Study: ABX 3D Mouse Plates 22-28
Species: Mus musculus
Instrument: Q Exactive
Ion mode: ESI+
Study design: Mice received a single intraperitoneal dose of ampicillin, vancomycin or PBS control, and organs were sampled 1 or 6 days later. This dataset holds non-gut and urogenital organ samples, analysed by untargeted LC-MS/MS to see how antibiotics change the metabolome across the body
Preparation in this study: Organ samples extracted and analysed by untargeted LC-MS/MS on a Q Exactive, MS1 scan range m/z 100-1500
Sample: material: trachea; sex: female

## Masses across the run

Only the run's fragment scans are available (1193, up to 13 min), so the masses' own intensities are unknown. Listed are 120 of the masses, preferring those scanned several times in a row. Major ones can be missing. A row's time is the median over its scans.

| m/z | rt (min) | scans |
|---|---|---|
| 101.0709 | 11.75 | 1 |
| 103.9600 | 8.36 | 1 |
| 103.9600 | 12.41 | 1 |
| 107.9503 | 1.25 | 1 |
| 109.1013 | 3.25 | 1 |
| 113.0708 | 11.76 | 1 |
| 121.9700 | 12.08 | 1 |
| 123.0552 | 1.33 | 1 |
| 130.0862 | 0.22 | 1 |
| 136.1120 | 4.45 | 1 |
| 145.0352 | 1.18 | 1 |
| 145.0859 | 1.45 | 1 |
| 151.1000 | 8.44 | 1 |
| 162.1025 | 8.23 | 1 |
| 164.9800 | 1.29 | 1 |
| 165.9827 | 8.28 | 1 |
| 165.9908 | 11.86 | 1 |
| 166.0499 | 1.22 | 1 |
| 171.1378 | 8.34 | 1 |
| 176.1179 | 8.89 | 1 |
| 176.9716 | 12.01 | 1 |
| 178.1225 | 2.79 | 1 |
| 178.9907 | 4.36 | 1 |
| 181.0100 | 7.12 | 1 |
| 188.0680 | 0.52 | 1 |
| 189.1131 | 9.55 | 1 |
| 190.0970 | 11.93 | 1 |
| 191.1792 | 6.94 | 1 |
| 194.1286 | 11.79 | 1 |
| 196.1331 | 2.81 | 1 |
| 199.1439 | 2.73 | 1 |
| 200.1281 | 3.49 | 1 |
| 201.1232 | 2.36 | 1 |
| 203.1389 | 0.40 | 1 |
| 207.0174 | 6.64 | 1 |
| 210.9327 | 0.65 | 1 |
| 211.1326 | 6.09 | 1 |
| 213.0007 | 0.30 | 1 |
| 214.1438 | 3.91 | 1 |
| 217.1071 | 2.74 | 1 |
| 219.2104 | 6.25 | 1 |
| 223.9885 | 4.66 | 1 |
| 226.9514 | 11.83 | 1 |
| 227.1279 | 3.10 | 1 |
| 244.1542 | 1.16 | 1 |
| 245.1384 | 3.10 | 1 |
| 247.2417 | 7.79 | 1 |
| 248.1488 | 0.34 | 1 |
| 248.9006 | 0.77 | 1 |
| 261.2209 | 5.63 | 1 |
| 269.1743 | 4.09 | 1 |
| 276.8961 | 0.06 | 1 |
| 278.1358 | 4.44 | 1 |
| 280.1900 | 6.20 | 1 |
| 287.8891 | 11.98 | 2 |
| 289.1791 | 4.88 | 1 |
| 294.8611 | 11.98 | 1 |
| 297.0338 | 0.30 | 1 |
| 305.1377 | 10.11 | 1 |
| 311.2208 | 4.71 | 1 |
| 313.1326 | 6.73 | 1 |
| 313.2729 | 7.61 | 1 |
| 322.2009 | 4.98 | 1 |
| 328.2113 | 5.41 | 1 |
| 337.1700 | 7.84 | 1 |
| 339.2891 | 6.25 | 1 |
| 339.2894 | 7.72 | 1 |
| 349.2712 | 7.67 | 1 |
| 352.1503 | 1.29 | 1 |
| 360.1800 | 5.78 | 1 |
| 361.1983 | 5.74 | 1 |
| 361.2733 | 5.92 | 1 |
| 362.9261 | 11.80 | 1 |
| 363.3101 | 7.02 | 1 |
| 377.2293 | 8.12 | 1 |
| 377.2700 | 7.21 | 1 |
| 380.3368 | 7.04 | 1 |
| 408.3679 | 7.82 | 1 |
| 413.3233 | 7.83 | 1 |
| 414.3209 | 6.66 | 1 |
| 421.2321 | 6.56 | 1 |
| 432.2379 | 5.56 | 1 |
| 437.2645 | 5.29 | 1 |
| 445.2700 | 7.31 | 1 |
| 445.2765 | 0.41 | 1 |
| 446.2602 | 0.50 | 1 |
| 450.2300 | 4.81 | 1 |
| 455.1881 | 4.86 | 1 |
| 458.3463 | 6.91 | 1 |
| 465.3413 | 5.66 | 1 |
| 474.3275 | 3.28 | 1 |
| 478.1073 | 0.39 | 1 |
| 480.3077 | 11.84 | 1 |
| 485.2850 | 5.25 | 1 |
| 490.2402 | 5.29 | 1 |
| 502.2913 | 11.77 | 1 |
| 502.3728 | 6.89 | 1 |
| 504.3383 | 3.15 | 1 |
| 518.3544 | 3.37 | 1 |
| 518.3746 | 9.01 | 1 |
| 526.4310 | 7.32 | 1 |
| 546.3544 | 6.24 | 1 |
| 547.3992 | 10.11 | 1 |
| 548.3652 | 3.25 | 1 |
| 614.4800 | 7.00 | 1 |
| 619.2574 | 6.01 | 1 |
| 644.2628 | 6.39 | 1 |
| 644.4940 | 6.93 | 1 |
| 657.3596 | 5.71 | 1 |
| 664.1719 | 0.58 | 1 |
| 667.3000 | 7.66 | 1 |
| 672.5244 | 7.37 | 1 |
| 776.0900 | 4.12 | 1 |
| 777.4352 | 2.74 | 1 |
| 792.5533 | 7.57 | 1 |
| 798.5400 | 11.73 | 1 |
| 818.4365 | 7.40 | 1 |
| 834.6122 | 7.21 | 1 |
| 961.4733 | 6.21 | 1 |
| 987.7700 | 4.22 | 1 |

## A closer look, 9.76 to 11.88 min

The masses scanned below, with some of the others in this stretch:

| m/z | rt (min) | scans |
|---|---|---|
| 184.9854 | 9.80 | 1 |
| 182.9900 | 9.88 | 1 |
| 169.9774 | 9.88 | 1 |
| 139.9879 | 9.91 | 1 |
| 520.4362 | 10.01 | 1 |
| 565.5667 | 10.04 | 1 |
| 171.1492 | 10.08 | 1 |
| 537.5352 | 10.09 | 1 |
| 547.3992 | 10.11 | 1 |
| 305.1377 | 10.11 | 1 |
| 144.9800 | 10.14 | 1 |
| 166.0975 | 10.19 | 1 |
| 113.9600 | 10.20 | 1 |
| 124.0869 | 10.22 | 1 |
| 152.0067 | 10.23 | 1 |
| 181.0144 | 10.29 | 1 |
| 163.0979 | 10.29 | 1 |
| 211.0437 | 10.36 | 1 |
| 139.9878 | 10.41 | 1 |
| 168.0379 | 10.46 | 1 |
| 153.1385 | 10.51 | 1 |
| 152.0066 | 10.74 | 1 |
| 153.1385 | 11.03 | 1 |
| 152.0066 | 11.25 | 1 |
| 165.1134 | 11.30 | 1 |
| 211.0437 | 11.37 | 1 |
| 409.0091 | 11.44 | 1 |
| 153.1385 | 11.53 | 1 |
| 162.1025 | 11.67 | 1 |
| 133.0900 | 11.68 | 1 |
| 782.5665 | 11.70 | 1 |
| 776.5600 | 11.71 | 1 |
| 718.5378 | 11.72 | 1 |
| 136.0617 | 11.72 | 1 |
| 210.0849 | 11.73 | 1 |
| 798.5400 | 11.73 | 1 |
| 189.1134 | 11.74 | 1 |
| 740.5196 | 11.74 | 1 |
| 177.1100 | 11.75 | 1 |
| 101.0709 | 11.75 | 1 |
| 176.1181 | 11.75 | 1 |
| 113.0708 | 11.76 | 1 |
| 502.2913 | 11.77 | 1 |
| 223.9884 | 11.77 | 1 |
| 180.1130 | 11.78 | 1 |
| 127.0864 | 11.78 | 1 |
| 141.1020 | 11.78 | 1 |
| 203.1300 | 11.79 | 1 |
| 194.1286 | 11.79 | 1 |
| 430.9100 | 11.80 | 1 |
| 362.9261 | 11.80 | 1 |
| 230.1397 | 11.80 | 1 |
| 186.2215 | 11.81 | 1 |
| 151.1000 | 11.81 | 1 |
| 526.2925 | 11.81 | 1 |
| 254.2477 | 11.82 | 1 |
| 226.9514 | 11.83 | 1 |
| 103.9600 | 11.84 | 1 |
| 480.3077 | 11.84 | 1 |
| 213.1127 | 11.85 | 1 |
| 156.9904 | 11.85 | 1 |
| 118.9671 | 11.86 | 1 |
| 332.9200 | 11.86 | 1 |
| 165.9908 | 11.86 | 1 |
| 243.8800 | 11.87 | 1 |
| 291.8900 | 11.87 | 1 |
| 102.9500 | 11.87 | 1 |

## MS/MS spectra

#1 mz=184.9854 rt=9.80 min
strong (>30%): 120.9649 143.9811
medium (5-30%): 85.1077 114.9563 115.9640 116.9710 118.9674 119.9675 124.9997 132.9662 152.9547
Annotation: Likely inorganic or metal-containing ion.

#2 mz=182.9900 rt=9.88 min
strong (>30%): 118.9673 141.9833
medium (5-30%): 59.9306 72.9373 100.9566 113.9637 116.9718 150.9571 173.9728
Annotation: Likely inorganic or metal-containing ion.

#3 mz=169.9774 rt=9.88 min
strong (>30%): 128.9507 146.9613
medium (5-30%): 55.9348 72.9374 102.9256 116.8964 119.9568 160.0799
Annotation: Likely inorganic or metal-containing ion.

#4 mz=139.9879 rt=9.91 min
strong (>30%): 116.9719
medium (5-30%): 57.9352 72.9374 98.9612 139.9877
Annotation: Likely inorganic or metal-containing ion.

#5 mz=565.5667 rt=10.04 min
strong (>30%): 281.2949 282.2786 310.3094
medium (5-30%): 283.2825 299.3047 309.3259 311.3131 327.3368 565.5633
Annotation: Likely N-[2-(hexadecanoylamino)ethyl]octadecanamide, CCCCCCCCCCCCCCCCCC(=O)NCCNC(=O)CCCCCCCCCCCCCCC or a close isomer (C36H72N2O2, [M+H]+). Likely class: Fatty Acyls.
Peak assignments: 565.5633 precursor; 327.3368 C20H43N2O+; 310.3094 C20H40NO+; 309.3259 C20H41N2+; 299.3047 C18H39N2O+; 282.2786 C18H36NO+; 281.2949 C18H37N2+

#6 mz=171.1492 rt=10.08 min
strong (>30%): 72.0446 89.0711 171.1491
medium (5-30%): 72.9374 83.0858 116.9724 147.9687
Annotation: Tentatively 3-Cyclohexyl-1,1-dimethylurea, CN(C)C(=O)NC1CCCCC1 (C9H18N2O, [M+H]+).
Candidates for C9H18N2O [M+H]+, with the chance of each: 3-Cyclohexyl-1,1-dimethylurea, CN(C)C(=O)NC1CCCCC1 0.59; not listed 0.41
Peak assignments: 171.1491 precursor; 89.0711 C3H9N2O+ loss of C6H10; 83.0858 C6H11+ loss of C3H8N2O; 72.0446 C3H6NO+ loss of C6H13N

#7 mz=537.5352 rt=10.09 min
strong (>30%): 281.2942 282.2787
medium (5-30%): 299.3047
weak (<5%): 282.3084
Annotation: Likely N-[2-(hexadecanoylamino)ethyl]hexadecanamide, CCCCCCCCCCCCCCCC(=O)NCCNC(=O)CCCCCCCCCCCCCCC or a close isomer (C34H68N2O2, [M+H]+). Likely class: Fatty Acyls.
Peak assignments: 299.3047 C18H39N2O+; 282.2787 C18H36NO+; 281.2942 C18H37N2+

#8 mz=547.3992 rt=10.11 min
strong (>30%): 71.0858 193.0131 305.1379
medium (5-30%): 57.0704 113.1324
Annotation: Likely formula C33H54O6 ([M+H]+, ion C33H55O6+). Likely class: Benzene and substituted derivatives.
Peak assignments: 305.1379 C17H21O5+; 193.0131 C9H5O5+; 113.1324 C8H17+; 71.0858 C5H11+; 57.0704 C4H9+

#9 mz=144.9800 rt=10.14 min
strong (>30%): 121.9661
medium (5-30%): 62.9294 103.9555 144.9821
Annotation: Likely inorganic or metal-containing ion. This scan alone may not settle the call.

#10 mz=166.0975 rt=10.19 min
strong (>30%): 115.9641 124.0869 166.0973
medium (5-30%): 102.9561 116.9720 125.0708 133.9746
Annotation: Likely formula C8H11N3O ([M+H]+, ion C8H12N3O+). This scan alone may not settle the call.
Peak assignments: 166.0973 precursor; 125.0708 C6H9N2O+ loss of C2H3N; 124.0869 C6H10N3+ loss of C2H2O

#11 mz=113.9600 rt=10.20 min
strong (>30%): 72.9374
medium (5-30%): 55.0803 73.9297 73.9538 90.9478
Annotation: Likely inorganic or metal-containing ion.

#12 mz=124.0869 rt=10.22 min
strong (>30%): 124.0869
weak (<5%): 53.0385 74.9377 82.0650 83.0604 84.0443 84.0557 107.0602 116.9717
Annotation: Ion formula C6H10N3+; adduct and structure open. Likely class: Diazines.
Peak assignments: 124.0869 precursor; 107.0602 C6H7N2+ loss of NH3; 84.0557 C3H6N3+ loss of C3H4; 83.0604 C4H7N2+ loss of C2H3N; 82.0650 C5H8N+ loss of CH2N2; 53.0385 C4H5+ loss of C2H5N3

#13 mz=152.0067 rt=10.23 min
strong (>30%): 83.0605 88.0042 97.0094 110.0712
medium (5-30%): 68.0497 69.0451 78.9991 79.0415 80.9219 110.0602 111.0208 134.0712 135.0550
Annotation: Not annotated.

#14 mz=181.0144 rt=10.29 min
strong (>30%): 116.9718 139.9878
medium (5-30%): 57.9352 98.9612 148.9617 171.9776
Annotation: Likely inorganic or metal-containing ion.

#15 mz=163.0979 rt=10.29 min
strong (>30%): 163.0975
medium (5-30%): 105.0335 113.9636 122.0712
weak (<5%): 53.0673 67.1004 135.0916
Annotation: Ion formula C8H11N4+; adduct and structure open. This scan alone may not settle the call.

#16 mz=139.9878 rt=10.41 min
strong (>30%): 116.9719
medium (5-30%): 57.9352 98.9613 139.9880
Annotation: Reads as nickel adduct ion (NiC4H6N2+).

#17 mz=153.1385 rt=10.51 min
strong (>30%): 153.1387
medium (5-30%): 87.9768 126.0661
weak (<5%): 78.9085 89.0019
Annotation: Best ion formula, uncertain: C9H17N2+. This scan alone may not settle the call.

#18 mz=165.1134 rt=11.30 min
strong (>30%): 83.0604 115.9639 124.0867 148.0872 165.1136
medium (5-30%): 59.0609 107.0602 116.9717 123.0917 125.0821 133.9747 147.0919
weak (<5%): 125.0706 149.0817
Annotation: Ion formula C8H13N4+; adduct and structure open.
Peak assignments: 165.1136 precursor; 149.0817 C7H9N4+ loss of CH4; 148.0872 C8H10N3+ loss of NH3; 125.0821 C5H9N4+ loss of C3H4; 124.0867 C6H10N3+ loss of C2H3N; 123.0917 C7H11N2+ loss of CH2N2; 107.0602 C6H7N2+ loss of C2H6N2; 83.0604 C4H7N2+ loss of C4H6N2; 59.0609 C2H7N2+

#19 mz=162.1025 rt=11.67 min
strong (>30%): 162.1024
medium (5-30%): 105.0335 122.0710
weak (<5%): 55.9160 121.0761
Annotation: Ion formula C9H12N3+; adduct and structure open.
Peak assignments: 162.1024 precursor; 122.0710 C6H8N3+ loss of C3H4; 121.0761 C7H9N2+ loss of C2H3N

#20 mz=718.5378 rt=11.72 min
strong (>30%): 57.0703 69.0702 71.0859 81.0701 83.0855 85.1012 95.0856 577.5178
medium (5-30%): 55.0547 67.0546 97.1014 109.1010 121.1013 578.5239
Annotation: Lipid: PE 34:1 (C39H76NO8P, [M+H]+). Sum composition; the individual chains are not resolved.
Peak assignments: 577.5178 C37H69O4+; 121.1013 C9H13+; 109.1010 C8H13+; 97.1014 C7H13+; 95.0856 C7H11+; 85.1012 C6H13+; 83.0855 C6H11+; 81.0701 C6H9+; 71.0859 C5H11+; 69.0702 C5H9+; 67.0546 C5H7+; 57.0703 C4H9+; 55.0547 C4H7+

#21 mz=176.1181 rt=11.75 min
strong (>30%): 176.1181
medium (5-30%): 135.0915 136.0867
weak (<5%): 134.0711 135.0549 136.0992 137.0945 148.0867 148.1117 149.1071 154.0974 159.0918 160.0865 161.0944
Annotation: Ion formula C10H14N3+; adduct and structure open.
Peak assignments: 176.1181 precursor; 161.0944 C9H11N3+•; 160.0865 C9H10N3+ loss of CH4; 159.0918 C10H11N2+ loss of NH3; 149.1071 C9H13N2+ loss of HCN; 148.0867 C8H10N3+ loss of C2H4; 137.0945 C7H11N3+•; 136.0992 C8H12N2+•; 136.0867 C7H10N3+ loss of C3H4; 135.0915 C8H11N2+ loss of C2H3N; 134.0711 C7H8N3+ loss of C3H6

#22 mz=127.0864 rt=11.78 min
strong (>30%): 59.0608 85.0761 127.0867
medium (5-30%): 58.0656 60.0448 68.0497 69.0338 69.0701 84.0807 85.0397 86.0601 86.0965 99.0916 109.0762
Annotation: Ion formula C6H11N2O+; adduct and structure open.
Peak assignments: 127.0867 precursor; 109.0762 C6H9N2+ loss of H2O; 99.0916 C5H11N2+ loss of CO; 86.0601 C4H8NO+ loss of C2H3N; 85.0761 C4H9N2+ loss of C2H2O; 85.0397 C3H5N2O+ loss of C3H6; 84.0807 C5H10N+ loss of HNCO; 69.0701 C5H9+ loss of CH2N2O; 69.0338 C4H5O+ loss of C2H6N2; 68.0497 C4H6N+ loss of C2H5NO; 60.0448 C2H6NO+ loss of C4H5N; 59.0608 C2H7N2+ loss of C4H4O; 58.0656 C3H8N+ loss of C3H3NO

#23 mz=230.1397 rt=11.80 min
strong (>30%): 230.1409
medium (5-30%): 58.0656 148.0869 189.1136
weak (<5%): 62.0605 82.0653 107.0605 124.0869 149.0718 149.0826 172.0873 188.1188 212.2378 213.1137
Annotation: Ion formula C12H16N5+; adduct and structure open. Likely class: Diazines.
Peak assignments: 230.1409 precursor; 213.1137 C12H13N4+ loss of NH3; 189.1136 C10H13N4+ loss of C2H3N; 188.1188 C11H14N3+ loss of CH2N2; 172.0873 C10H10N3+ loss of C2H6N2; 149.0826 C7H9N4+ loss of C5H7N; 148.0869 C8H10N3+ loss of C4H6N2; 124.0869 C6H10N3+; 107.0605 C6H7N2+; 82.0653 C5H8N+; 58.0656 C3H8N+

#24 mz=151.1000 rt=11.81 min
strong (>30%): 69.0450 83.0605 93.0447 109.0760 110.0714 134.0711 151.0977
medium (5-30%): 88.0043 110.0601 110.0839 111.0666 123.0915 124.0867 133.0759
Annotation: Ion formula C7H11N4+; adduct and structure open.
Peak assignments: 151.0977 precursor; 134.0711 C7H8N3+ loss of NH3; 124.0867 C6H10N3+ loss of HCN; 111.0666 C4H7N4+ loss of C3H4; 110.0714 C5H8N3+ loss of C2H3N; 109.0760 C6H9N2+ loss of CH2N2; 93.0447 C5H5N2+ loss of C2H6N2; 83.0605 C4H7N2+ loss of C3H4N2; 69.0450 C3H5N2+ loss of C4H6N2

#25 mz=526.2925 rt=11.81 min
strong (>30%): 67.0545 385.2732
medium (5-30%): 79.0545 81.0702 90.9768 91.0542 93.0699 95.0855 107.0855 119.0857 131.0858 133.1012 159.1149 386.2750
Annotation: Level 3: LPE 22:6 | C27H44NO7P | [M+H]+.
Peak assignments: 385.2732 C25H37O3+; 133.1012 C10H13+; 131.0858 C10H11+; 119.0857 C9H11+; 107.0855 C8H11+; 95.0855 C7H11+; 93.0699 C7H9+; 91.0542 C7H7+; 81.0702 C6H9+; 79.0545 C6H7+; 67.0545 C5H7+

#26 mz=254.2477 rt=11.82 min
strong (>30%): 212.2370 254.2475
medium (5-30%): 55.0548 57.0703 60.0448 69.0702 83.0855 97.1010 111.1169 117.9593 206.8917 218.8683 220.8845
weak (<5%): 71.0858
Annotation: Ion formula C16H32NO+; adduct and structure open.
Candidates, with the chance of each: N-[(Z)-tetradec-9-enyl]acetamide, CCCCC=CCCCCCCCCNC(C)=O as [M+H]+ 0.19; N-(3-hydroxytetradecan-2-yl)acetamide, CCCCCCCCCCCC(O)C(C)NC(C)=O as [M+H-H2O]+ 0.04; not listed 0.77
Peak assignments: 254.2475 precursor; 212.2370 C14H30N+ loss of C2H2O; 111.1169 C8H15+; 97.1010 C7H13+; 83.0855 C6H11+; 71.0858 C5H11+; 69.0702 C5H9+; 60.0448 C2H6NO+; 57.0703 C4H9+; 55.0548 C4H7+

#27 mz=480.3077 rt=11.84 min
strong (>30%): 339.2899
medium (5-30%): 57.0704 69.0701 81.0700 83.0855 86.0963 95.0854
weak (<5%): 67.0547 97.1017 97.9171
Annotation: [M+H]+ of LPE 18:1, C23H46NO7P (rule-based lipid annotation). The chain is known only by its carbons and double bonds.
Peak assignments: 339.2899 C21H39O3+; 97.1017 C7H13+; 95.0854 C7H11+; 83.0855 C6H11+; 81.0700 C6H9+; 69.0701 C5H9+; 67.0547 C5H7+; 57.0704 C4H9+

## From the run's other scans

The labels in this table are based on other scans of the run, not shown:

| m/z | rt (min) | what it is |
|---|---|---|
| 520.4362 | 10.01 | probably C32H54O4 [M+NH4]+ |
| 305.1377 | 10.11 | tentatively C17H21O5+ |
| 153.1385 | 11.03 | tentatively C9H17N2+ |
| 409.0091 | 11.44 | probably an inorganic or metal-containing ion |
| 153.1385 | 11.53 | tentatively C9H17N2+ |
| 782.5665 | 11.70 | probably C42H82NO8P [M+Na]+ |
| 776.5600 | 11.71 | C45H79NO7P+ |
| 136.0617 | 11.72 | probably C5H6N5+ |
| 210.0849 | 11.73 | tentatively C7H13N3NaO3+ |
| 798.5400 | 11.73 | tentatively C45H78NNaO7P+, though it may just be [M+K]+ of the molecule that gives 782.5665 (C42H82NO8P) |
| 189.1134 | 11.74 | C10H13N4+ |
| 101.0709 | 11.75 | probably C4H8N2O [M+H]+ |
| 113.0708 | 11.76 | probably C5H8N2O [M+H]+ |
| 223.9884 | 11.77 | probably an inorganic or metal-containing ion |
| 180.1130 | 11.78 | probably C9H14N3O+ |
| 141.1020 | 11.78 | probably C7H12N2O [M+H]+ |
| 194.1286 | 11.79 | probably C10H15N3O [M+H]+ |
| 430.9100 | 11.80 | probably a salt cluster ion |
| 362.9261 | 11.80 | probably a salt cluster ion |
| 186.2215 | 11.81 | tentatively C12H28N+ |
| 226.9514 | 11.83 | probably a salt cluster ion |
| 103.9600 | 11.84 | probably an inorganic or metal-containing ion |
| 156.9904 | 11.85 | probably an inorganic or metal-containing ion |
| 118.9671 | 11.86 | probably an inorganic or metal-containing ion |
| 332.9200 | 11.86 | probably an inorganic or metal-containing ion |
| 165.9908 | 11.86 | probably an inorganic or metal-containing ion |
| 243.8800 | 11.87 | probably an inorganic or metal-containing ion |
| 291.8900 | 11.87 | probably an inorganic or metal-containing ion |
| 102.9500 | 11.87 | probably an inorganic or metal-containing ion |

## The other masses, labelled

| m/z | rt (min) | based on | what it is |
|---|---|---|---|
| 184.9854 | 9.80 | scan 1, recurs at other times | probably an inorganic or metal-containing ion (perhaps background, or a peak's tail) |
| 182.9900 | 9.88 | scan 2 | probably an inorganic or metal-containing ion |
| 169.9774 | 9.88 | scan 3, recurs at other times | probably an inorganic or metal-containing ion (perhaps background, or a peak's tail) |
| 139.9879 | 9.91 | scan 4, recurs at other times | probably an inorganic or metal-containing ion (perhaps background, or a peak's tail) |
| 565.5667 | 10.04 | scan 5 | likely N-[2-(hexadecanoylamino)ethyl]octadecanamide or an isomer, C36H72N2O2 [M+H]+, usually a lab contaminant |
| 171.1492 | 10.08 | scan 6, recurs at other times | tentatively 3-Cyclohexyl-1,1-dimethylurea, C9H18N2O [M+H]+ (perhaps background, or a peak's tail) |
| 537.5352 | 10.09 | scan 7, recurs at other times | likely N-[2-(hexadecanoylamino)ethyl]hexadecanamide or an isomer, C34H68N2O2 [M+H]+, usually a lab contaminant (perhaps background, or a peak's tail) |
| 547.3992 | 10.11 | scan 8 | probably C33H54O6 [M+H]+ |
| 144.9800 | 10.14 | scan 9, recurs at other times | probably an inorganic or metal-containing ion (perhaps background, or a peak's tail) |
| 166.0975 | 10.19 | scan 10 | probably C8H11N3O [M+H]+ |
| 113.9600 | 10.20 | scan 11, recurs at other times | probably an inorganic or metal-containing ion (perhaps background, or a peak's tail) |
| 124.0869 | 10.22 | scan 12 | C6H10N3+ |
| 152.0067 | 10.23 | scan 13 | unknown |
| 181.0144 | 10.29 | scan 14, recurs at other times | probably an inorganic or metal-containing ion (perhaps background, or a peak's tail) |
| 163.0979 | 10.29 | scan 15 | probably C8H11N4+ |
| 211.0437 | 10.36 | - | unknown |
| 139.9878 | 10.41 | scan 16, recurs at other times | probably a nickel adduct ion (perhaps background, or a peak's tail) |
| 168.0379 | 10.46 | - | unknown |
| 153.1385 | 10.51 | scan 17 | tentatively C9H17N2+ |
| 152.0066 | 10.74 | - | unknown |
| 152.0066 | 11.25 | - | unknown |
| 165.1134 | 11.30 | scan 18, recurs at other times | C8H13N4+ (perhaps background, or a peak's tail) |
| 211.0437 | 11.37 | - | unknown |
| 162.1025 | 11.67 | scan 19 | C9H12N3+ |
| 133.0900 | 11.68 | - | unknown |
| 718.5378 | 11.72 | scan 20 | PE 34:1, C39H76NO8P [M+H]+ |
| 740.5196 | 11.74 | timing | probably [M+Na]+ of the molecule that gives 718.5378 (PE 34:1) |
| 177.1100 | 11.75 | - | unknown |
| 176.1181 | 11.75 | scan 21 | C10H14N3+ |
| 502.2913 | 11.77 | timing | probably [M+Na]+ of the molecule that gives 480.3077 (LPE 18:1) |
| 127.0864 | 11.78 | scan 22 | C6H11N2O+ |
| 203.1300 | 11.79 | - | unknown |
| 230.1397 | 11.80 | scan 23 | C12H16N5+ |
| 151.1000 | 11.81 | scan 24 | C7H11N4+ |
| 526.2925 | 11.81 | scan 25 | LPE 22:6, C27H44NO7P [M+H]+ |
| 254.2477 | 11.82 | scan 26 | C16H32NO+ |
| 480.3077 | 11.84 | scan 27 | LPE 18:1, C23H46NO7P [M+H]+ |
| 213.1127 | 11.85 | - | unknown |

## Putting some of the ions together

- At 11.72 min, 2 masses probably come from one molecule, PE 34:1 (C39H76NO8P): 718.5378 [M+H]+ and 740.5196 [M+Na]+.
- At 11.84 min, 2 masses probably come from one molecule, LPE 18:1 (C23H46NO7P): 480.3077 [M+H]+ and 502.2913 [M+Na]+.